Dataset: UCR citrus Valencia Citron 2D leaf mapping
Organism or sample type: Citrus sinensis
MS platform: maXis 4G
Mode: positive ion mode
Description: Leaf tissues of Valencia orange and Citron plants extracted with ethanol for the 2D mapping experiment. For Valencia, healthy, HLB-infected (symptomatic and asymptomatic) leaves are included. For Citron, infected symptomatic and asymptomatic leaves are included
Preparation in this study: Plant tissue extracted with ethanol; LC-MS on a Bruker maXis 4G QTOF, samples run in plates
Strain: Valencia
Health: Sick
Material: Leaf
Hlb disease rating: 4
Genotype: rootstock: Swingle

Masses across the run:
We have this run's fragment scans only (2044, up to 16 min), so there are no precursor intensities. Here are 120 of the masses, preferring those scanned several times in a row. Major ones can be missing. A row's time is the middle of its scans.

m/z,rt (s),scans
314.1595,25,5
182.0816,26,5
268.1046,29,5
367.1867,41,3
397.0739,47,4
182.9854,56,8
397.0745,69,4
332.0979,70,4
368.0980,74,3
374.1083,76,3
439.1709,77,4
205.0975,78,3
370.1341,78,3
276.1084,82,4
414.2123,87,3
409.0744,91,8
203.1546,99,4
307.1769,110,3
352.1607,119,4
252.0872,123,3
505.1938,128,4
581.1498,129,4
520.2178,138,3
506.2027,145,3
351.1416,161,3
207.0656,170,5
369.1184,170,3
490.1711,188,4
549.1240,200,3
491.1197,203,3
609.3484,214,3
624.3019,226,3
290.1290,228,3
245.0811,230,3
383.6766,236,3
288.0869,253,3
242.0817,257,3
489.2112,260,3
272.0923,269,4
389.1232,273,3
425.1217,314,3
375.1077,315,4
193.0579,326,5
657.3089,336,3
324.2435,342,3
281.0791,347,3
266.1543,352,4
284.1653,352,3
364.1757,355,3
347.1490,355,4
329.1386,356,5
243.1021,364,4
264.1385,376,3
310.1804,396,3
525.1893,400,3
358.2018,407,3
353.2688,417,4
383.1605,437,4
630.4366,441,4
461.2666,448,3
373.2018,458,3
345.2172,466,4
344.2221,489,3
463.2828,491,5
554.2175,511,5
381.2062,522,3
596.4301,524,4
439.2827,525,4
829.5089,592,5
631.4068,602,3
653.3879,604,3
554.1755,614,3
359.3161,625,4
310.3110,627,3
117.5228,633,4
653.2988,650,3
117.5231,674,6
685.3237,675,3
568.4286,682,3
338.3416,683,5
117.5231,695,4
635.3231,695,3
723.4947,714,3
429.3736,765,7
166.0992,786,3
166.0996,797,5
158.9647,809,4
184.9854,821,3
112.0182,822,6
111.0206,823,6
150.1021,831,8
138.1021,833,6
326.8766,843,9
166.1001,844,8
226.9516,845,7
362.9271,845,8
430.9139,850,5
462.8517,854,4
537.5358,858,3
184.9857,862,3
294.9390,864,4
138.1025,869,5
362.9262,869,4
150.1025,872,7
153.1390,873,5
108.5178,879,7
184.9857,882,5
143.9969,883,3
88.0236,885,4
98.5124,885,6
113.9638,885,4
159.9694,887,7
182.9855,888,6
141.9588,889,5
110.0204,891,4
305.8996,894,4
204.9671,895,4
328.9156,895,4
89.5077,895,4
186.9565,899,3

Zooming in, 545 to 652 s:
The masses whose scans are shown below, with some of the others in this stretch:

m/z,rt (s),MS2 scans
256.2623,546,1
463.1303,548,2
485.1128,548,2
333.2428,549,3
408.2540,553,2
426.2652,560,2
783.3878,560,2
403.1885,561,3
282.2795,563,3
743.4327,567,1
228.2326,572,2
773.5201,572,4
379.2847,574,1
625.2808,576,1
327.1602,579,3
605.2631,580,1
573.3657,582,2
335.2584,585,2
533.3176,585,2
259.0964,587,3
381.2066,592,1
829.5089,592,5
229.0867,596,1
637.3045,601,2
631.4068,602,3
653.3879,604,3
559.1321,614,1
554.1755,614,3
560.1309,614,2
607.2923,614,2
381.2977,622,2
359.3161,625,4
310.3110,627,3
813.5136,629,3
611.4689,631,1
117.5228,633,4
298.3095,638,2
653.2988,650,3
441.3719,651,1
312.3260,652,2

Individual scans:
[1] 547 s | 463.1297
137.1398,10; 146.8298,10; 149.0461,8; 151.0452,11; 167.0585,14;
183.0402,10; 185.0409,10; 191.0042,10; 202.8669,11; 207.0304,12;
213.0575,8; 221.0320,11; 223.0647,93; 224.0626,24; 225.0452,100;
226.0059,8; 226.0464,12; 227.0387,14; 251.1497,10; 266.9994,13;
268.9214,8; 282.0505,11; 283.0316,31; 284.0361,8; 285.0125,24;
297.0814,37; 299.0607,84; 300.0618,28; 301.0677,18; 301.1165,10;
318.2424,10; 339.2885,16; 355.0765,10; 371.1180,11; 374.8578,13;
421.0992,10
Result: Reads as siloxane background ion.

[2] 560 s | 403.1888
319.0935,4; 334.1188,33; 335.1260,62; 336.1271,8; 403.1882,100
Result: Likely formula C24H28O4 ([M+Na]+, ion C24H28NaO4+).
Structure candidates for C24H28O4 [M+Na]+, most likely first: Ponfolin, C=CC(C)(C)Oc1c2c(c(C(C)(C)C=C)c3oc(=O)ccc13)OC(C)(C)C=C2 0.26 | Clausarin, C=CC(C)(C)c1cc2c(O)c3c(c(C(C)(C)C=C)c2oc1=O)OC(C)(C)C=C3 0.04 | something else 0.70
Fragment ions: 319.0935: C18H16NaO4+ (loss of C6H12) | 334.1188: C19H19NaO4+• | 335.1260: C19H20NaO4+ (loss of C5H8) | 403.1882: precursor

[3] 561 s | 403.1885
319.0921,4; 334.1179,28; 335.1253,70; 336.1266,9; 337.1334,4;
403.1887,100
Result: Likely formula C24H28O4 ([M+Na]+, ion C24H28NaO4+).
Structure candidates for C24H28O4 [M+Na]+, most likely first: Ponfolin, C=CC(C)(C)Oc1c2c(c(C(C)(C)C=C)c3oc(=O)ccc13)OC(C)(C)C=C2 0.26 | Clausarin, C=CC(C)(C)c1cc2c(O)c3c(c(C(C)(C)C=C)c2oc1=O)OC(C)(C)C=C3 0.04 | something else 0.70
Fragment ions: 334.1179: C19H19NaO4+• | 335.1253: C19H20NaO4+ (loss of C5H8) | 403.1887: precursor

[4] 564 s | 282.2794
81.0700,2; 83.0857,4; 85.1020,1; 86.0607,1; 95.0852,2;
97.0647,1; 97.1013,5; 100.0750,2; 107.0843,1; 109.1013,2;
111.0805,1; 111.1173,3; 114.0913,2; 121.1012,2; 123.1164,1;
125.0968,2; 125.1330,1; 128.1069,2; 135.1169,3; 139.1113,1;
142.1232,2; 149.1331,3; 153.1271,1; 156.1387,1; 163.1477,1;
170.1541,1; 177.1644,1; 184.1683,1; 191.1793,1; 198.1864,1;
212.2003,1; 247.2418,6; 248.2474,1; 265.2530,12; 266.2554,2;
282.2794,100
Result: Ion formula C18H36NO+; adduct and structure open. Class: Fatty Acyls.
Fragment ions: 81.0700: C6H9+ | 83.0857: C6H11+ (loss of C12H25NO) | 85.1020: C6H13+ (loss of C12H23NO) | 86.0607: C4H8NO+ (loss of C14H28) | 95.0852: C7H11+ (loss of C11H25NO) | 97.0647: C6H9O+ (loss of C12H27N) | 97.1013: C7H13+ (loss of C11H23NO) | 100.0750: C5H10NO+ (loss of C13H26) | 109.1013: C8H13+ (loss of C10H23NO) | 111.0805: C7H11O+ (loss of C11H25N) | 111.1173: C8H15+ (loss of C10H21NO) | 114.0913: C6H12NO+ (loss of C12H24) | 121.1012: C9H13+ | 123.1164: C9H15+ (loss of C9H21NO) | 125.0968: C8H13O+ (loss of C10H23N) | 125.1330: C9H17+ (loss of C9H19NO) | 128.1069: C7H14NO+ (loss of C11H22) | 135.1169: C10H15+ | 139.1113: C9H15O+ (loss of C9H21N) | 142.1232: C8H16NO+ (loss of C10H20) | 149.1331: C11H17+ | 153.1271: C10H17O+ (loss of C8H19N) | 156.1387: C9H18NO+ (loss of C9H18) | 170.1541: C10H20NO+ (loss of C8H16) | 198.1864: C12H24NO+ (loss of C6H12) | 212.2003: C13H26NO+ (loss of C5H10) | 247.2418: C18H31+ (loss of H2O + NH3) | 265.2530: C18H33O+ (loss of NH3) | 282.2794: precursor

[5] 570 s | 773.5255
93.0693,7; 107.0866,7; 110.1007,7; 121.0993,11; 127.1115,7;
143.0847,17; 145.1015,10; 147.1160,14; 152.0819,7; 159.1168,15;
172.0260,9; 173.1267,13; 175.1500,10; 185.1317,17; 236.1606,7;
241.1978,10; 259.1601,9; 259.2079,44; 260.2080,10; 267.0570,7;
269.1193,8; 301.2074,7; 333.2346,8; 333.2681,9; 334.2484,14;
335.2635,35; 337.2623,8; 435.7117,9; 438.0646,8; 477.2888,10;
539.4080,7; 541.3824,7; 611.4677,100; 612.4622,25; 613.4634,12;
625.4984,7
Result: Low-mass fragments fit 159.1168 C12H15+, 152.0819 C7H10N3O+, 145.1015 C11H13+.

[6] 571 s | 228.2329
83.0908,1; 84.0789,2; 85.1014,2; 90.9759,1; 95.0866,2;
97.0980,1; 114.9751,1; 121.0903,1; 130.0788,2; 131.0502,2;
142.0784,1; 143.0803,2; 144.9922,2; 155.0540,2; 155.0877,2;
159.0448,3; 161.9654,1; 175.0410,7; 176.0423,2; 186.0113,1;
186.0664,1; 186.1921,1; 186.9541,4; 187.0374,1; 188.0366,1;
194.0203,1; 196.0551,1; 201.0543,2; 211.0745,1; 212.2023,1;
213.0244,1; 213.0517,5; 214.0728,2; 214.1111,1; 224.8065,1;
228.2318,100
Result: Tentative composition C14H30NO+. A better scan would help confirm this.

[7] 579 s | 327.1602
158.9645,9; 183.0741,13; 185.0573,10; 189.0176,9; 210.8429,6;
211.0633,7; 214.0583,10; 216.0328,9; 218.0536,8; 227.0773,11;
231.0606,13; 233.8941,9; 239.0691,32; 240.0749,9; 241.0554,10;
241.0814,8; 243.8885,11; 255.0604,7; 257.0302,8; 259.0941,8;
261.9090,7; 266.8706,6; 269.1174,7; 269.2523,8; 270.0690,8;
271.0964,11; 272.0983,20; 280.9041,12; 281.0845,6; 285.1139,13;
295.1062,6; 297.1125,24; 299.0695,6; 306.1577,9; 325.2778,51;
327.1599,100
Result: Ion formula C20H23O4+; adduct and structure open. A better scan would help confirm this.

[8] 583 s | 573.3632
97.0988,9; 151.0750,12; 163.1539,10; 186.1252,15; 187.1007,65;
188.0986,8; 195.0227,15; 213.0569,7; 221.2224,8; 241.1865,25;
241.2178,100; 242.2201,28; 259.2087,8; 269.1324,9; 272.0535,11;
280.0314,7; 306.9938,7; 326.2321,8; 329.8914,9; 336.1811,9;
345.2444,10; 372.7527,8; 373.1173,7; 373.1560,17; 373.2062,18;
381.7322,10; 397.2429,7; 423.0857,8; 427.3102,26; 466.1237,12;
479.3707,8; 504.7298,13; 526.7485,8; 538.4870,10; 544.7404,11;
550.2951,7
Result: Tentative composition C30H53O10+. Much of the strong signal is not assigned to this ion.

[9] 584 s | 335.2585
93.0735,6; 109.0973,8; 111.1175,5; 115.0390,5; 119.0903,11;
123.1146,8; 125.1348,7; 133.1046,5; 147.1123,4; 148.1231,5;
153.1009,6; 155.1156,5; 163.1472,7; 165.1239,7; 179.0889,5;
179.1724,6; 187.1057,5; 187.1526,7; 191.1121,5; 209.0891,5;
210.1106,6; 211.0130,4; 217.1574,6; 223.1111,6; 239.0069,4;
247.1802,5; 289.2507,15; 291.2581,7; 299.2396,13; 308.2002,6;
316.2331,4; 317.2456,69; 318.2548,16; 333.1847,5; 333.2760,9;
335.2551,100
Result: Low-mass fragments fit 115.0390 C5H7O3+, 111.1175 C8H15+.

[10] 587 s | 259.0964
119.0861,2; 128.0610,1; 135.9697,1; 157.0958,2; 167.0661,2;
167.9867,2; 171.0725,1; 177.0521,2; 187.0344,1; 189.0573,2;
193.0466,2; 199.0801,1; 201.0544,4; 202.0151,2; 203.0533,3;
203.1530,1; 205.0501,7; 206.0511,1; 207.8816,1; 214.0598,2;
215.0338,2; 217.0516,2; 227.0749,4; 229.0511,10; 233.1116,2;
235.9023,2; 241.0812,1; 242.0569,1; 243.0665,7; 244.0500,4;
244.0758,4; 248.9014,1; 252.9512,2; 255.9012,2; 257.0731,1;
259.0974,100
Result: Ion formula C15H15O4+; adduct and structure open.

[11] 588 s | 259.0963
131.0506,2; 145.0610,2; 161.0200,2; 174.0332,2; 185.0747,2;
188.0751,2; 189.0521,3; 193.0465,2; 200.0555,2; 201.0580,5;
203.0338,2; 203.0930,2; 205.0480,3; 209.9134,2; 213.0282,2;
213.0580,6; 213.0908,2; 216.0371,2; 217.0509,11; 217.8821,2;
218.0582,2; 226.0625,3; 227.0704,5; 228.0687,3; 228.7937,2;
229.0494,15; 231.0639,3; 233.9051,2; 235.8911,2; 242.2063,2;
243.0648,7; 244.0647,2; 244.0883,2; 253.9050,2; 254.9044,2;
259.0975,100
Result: Ion formula C15H15O4+; adduct and structure open.

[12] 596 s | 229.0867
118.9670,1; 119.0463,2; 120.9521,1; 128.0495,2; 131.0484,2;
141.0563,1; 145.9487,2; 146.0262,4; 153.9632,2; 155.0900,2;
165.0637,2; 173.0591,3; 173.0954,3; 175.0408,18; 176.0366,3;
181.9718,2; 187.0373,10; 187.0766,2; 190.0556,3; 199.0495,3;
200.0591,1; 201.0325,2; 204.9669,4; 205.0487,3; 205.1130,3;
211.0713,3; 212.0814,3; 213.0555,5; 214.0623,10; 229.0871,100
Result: Tentative composition C14H13O3+.

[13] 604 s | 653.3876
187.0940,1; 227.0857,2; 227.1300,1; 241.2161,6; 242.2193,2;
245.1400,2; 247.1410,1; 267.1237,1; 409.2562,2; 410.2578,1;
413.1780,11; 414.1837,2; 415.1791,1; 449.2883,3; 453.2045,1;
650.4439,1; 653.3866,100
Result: Likely formula C33H58O11 ([M+Na]+, ion C33H58NaO11+). Class: Carboxylic acids and derivatives.
Fragment ions: 187.0940: C7H16NaO4+ | 227.0857: C18H11+ | 241.2161: C15H29O2+ | 267.1237: C14H19O5+ | 409.2562: C21H38NaO6+ | 413.1780: C18H30NaO9+ | 449.2883: C24H42NaO6+ | 653.3866: precursor

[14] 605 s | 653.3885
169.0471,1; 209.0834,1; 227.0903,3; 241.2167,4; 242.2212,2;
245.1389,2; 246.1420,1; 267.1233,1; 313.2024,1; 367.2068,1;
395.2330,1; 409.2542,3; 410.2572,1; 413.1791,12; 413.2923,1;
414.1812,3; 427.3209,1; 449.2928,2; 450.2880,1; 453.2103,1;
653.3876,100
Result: Likely formula C33H58O11 ([M+Na]+, ion C33H58NaO11+). Class: Carboxylic acids and derivatives.
Fragment ions: 169.0471: C6H10NaO4+ | 227.0903: C9H16NaO5+ | 241.2167: C15H29O2+ | 245.1389: C12H21O5+ | 267.1233: C14H19O5+ | 313.2024: C17H29O5+ | 413.1791: C18H30NaO9+ | 453.2103: C21H34NaO9+ | 653.3876: precursor

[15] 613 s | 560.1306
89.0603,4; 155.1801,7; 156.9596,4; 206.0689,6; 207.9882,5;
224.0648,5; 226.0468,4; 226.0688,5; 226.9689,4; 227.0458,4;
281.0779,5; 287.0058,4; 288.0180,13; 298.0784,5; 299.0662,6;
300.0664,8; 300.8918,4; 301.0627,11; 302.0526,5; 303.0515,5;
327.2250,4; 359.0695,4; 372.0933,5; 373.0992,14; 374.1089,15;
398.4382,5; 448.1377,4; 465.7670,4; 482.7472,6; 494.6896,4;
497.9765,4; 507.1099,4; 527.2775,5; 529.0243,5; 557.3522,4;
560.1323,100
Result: Low-mass fragments fit 155.1801 C11H23+, 89.0603 C4H9O2+. Commonly read as 89.0603 (polyethylene glycol unit), though other structures fit.

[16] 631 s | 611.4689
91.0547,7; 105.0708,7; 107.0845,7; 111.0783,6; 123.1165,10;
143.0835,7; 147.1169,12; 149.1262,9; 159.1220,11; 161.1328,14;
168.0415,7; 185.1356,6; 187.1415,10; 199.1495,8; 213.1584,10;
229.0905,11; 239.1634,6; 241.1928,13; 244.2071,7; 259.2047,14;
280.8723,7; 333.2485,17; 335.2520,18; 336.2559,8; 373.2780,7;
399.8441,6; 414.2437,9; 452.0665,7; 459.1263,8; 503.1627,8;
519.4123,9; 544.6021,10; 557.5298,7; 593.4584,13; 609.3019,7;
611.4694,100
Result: Tentative composition C39H63O5+.

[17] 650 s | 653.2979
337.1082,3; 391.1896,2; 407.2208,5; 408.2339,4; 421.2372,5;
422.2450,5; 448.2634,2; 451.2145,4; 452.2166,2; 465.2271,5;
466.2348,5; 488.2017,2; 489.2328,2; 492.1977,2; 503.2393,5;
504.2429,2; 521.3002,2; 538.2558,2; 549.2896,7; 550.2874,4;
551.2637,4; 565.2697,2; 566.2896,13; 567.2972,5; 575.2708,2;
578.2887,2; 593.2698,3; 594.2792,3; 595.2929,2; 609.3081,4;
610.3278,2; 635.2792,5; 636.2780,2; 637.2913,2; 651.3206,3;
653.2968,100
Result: Tentative composition C37H41N4O7+.
Structure candidates for C37H40N4O7 [M+H]+, most likely first: Haplophytine, COc1c(C23CCN(C)C4(CCC(=O)N4c4c(O)cccc42)C3=O)cc2c(c1OC)N(C)C1C=CC34CCCN5CCC21C53OC(=O)C4 0.18 | C=Cc1c(C)c2cc3nc(c4c5nc(cc6[nH]c(cc1[nH]2)c(C)c6CC)C(C)=C5C(=O)OC4(OC)C(=O)OC)C(CCC(=O)OC)C3C 0.07 | something else 0.75
Fragment ions: 408.2339: C29H30NO+ | 421.2372: C27H33O4+ | 422.2450: C25H32N3O3+ | 448.2634: C32H34NO+ | 451.2145: C28H27N4O2+ | 465.2271: C28H33O6+ (loss of C9H8N4O) | 466.2348: C26H32N3O5+ (loss of C11H9NO2) | 488.2017: C36H26NO+ | 489.2328: C36H29N2+ | 492.1977: C35H26NO2+ | 538.2558: C29H36N3O7+ (loss of C8H5N) | 549.2896: C36H39NO4+• | 551.2637: C30H37N3O7+• | 565.2697: C35H37N2O5+ (loss of C2H4N2O2) | 567.2972: C34H39N4O4+ (loss of C3H2O3) | 595.2929: C35H39N4O5+ (loss of C2H2O2) | 609.3081: C36H41N4O5+ (loss of CO2) | 653.2968: precursor

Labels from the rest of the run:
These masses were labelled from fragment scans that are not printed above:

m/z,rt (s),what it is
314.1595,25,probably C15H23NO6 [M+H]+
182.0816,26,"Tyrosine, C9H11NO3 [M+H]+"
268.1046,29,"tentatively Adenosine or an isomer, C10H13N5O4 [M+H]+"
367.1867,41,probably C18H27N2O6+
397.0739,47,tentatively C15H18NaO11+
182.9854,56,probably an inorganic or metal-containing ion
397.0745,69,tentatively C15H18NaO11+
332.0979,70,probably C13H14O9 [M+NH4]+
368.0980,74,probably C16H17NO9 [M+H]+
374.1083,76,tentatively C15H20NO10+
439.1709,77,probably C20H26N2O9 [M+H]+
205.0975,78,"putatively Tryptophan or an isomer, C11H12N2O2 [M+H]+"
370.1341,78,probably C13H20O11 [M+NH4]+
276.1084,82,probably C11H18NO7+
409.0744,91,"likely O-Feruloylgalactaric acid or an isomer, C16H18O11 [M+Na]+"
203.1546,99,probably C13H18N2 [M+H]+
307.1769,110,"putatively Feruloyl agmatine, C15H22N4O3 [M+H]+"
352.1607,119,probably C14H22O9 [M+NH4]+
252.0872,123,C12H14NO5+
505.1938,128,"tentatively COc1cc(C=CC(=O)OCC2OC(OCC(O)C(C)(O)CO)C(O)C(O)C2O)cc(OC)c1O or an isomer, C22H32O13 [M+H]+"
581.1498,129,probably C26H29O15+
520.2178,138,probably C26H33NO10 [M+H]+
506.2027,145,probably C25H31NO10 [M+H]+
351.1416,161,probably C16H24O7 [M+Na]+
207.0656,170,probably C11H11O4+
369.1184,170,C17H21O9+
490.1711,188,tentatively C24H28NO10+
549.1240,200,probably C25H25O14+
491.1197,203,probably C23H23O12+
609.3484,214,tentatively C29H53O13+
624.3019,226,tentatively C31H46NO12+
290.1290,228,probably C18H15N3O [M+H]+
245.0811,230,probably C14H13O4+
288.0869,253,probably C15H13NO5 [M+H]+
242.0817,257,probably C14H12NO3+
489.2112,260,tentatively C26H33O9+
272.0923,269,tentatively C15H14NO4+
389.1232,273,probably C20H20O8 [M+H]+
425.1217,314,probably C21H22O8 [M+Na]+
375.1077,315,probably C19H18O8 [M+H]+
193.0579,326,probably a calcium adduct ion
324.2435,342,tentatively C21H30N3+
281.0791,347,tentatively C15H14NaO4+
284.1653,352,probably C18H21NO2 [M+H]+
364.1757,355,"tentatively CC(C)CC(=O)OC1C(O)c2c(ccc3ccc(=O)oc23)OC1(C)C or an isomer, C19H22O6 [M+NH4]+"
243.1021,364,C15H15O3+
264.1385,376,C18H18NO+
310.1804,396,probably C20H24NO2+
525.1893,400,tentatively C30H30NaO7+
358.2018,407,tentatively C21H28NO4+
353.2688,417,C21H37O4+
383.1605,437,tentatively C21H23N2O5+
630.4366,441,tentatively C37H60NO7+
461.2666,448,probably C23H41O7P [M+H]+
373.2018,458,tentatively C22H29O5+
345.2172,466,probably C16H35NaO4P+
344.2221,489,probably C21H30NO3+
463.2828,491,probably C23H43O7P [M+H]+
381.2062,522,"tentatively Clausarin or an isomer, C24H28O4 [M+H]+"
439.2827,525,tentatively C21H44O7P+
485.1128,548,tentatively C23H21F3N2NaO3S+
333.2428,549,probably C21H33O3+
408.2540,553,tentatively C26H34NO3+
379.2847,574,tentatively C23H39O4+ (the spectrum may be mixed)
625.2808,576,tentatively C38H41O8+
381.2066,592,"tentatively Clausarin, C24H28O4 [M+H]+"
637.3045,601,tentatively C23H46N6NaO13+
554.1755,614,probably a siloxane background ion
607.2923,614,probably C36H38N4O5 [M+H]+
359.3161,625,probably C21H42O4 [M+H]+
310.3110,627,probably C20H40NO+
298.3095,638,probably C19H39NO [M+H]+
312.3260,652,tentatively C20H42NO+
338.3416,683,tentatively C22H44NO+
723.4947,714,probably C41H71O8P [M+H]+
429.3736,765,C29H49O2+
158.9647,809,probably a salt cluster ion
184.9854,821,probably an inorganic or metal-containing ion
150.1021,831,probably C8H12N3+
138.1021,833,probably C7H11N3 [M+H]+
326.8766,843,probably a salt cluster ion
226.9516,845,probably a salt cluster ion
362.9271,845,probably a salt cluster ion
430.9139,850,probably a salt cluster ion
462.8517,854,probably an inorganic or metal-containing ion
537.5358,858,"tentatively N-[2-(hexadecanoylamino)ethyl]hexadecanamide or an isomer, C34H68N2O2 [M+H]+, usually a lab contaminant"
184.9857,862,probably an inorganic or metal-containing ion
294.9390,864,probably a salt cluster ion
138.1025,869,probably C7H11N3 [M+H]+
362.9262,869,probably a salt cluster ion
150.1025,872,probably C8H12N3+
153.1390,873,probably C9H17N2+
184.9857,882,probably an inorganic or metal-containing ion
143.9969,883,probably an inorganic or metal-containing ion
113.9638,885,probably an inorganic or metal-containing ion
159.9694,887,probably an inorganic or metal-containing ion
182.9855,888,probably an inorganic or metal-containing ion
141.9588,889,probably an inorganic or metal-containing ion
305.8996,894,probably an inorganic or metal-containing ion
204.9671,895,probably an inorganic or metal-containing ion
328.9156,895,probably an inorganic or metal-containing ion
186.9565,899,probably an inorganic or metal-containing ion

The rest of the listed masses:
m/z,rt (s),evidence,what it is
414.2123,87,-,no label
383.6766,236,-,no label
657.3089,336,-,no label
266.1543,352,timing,probably [M+H-H2O]+ of the molecule that gives 284.1653 (C18H21NO2)
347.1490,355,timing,probably [M+H]+ of the molecule that gives 364.1757 (C19H22O6)
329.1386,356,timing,probably [M+H-H2O]+ of the molecule that gives 364.1757 (C19H22O6)
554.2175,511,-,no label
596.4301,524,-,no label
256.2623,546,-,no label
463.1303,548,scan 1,probably a siloxane background ion
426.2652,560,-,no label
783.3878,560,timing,probably [2M+Na]+ of the molecule that gives 403.1885 (C24H28O4)
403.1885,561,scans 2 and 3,probably C24H28O4 [M+Na]+
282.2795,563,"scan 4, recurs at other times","C18H36NO+ (perhaps background, or a peak's tail)"
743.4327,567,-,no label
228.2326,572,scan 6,tentatively C14H30NO+
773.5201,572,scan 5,no label
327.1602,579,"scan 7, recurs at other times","probably C20H23O4+ (perhaps background, or a peak's tail)"
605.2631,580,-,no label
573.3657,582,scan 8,tentatively C30H53O10+ (the spectrum may be mixed)
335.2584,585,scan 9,no label
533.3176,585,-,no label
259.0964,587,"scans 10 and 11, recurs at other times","probably C15H15O4+ (perhaps background, or a peak's tail)"
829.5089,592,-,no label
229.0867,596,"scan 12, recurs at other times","tentatively C14H13O3+ (perhaps background, or a peak's tail)"
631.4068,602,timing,probably [M+H]+ of the molecule that gives 653.3879 (C33H58O11)
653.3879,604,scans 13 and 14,probably C33H58O11 [M+Na]+
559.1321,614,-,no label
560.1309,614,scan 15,no label
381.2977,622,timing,probably [M+Na]+ of the molecule that gives 359.3161 (C21H42O4)
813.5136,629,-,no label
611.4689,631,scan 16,tentatively C39H63O5+
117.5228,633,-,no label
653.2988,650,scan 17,tentatively C37H41N4O7+
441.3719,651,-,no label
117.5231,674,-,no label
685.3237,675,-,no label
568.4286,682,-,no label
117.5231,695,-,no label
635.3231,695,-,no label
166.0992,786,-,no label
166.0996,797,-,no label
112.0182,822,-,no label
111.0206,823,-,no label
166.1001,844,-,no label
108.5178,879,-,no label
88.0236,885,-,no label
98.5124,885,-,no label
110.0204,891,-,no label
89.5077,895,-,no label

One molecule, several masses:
- At 352 s, 2 masses probably come from one molecule, C18H21NO2: 284.1653 [M+H]+ and 266.1543 [M+H-H2O]+.
- At 355 s, 3 masses probably come from one molecule, tentatively CC(C)CC(=O)OC1C(O)c2c(ccc3ccc(=O)oc23)OC1(C)C or an isomer (C19H22O6): 364.1757 [M+NH4]+, 347.1490 [M+H]+ and 329.1386 [M+H-H2O]+.
- At 561 s, 2 masses probably come from one molecule, C24H28O4: 403.1885 [M+Na]+ and 783.3878 [2M+Na]+.
- At 604 s, 2 masses probably come from one molecule, C33H58O11: 653.3879 [M+Na]+ and 631.4068 [M+H]+.
- At 625 s, 2 masses probably come from one molecule, C21H42O4: 359.3161 [M+H]+ and 381.2977 [M+Na]+.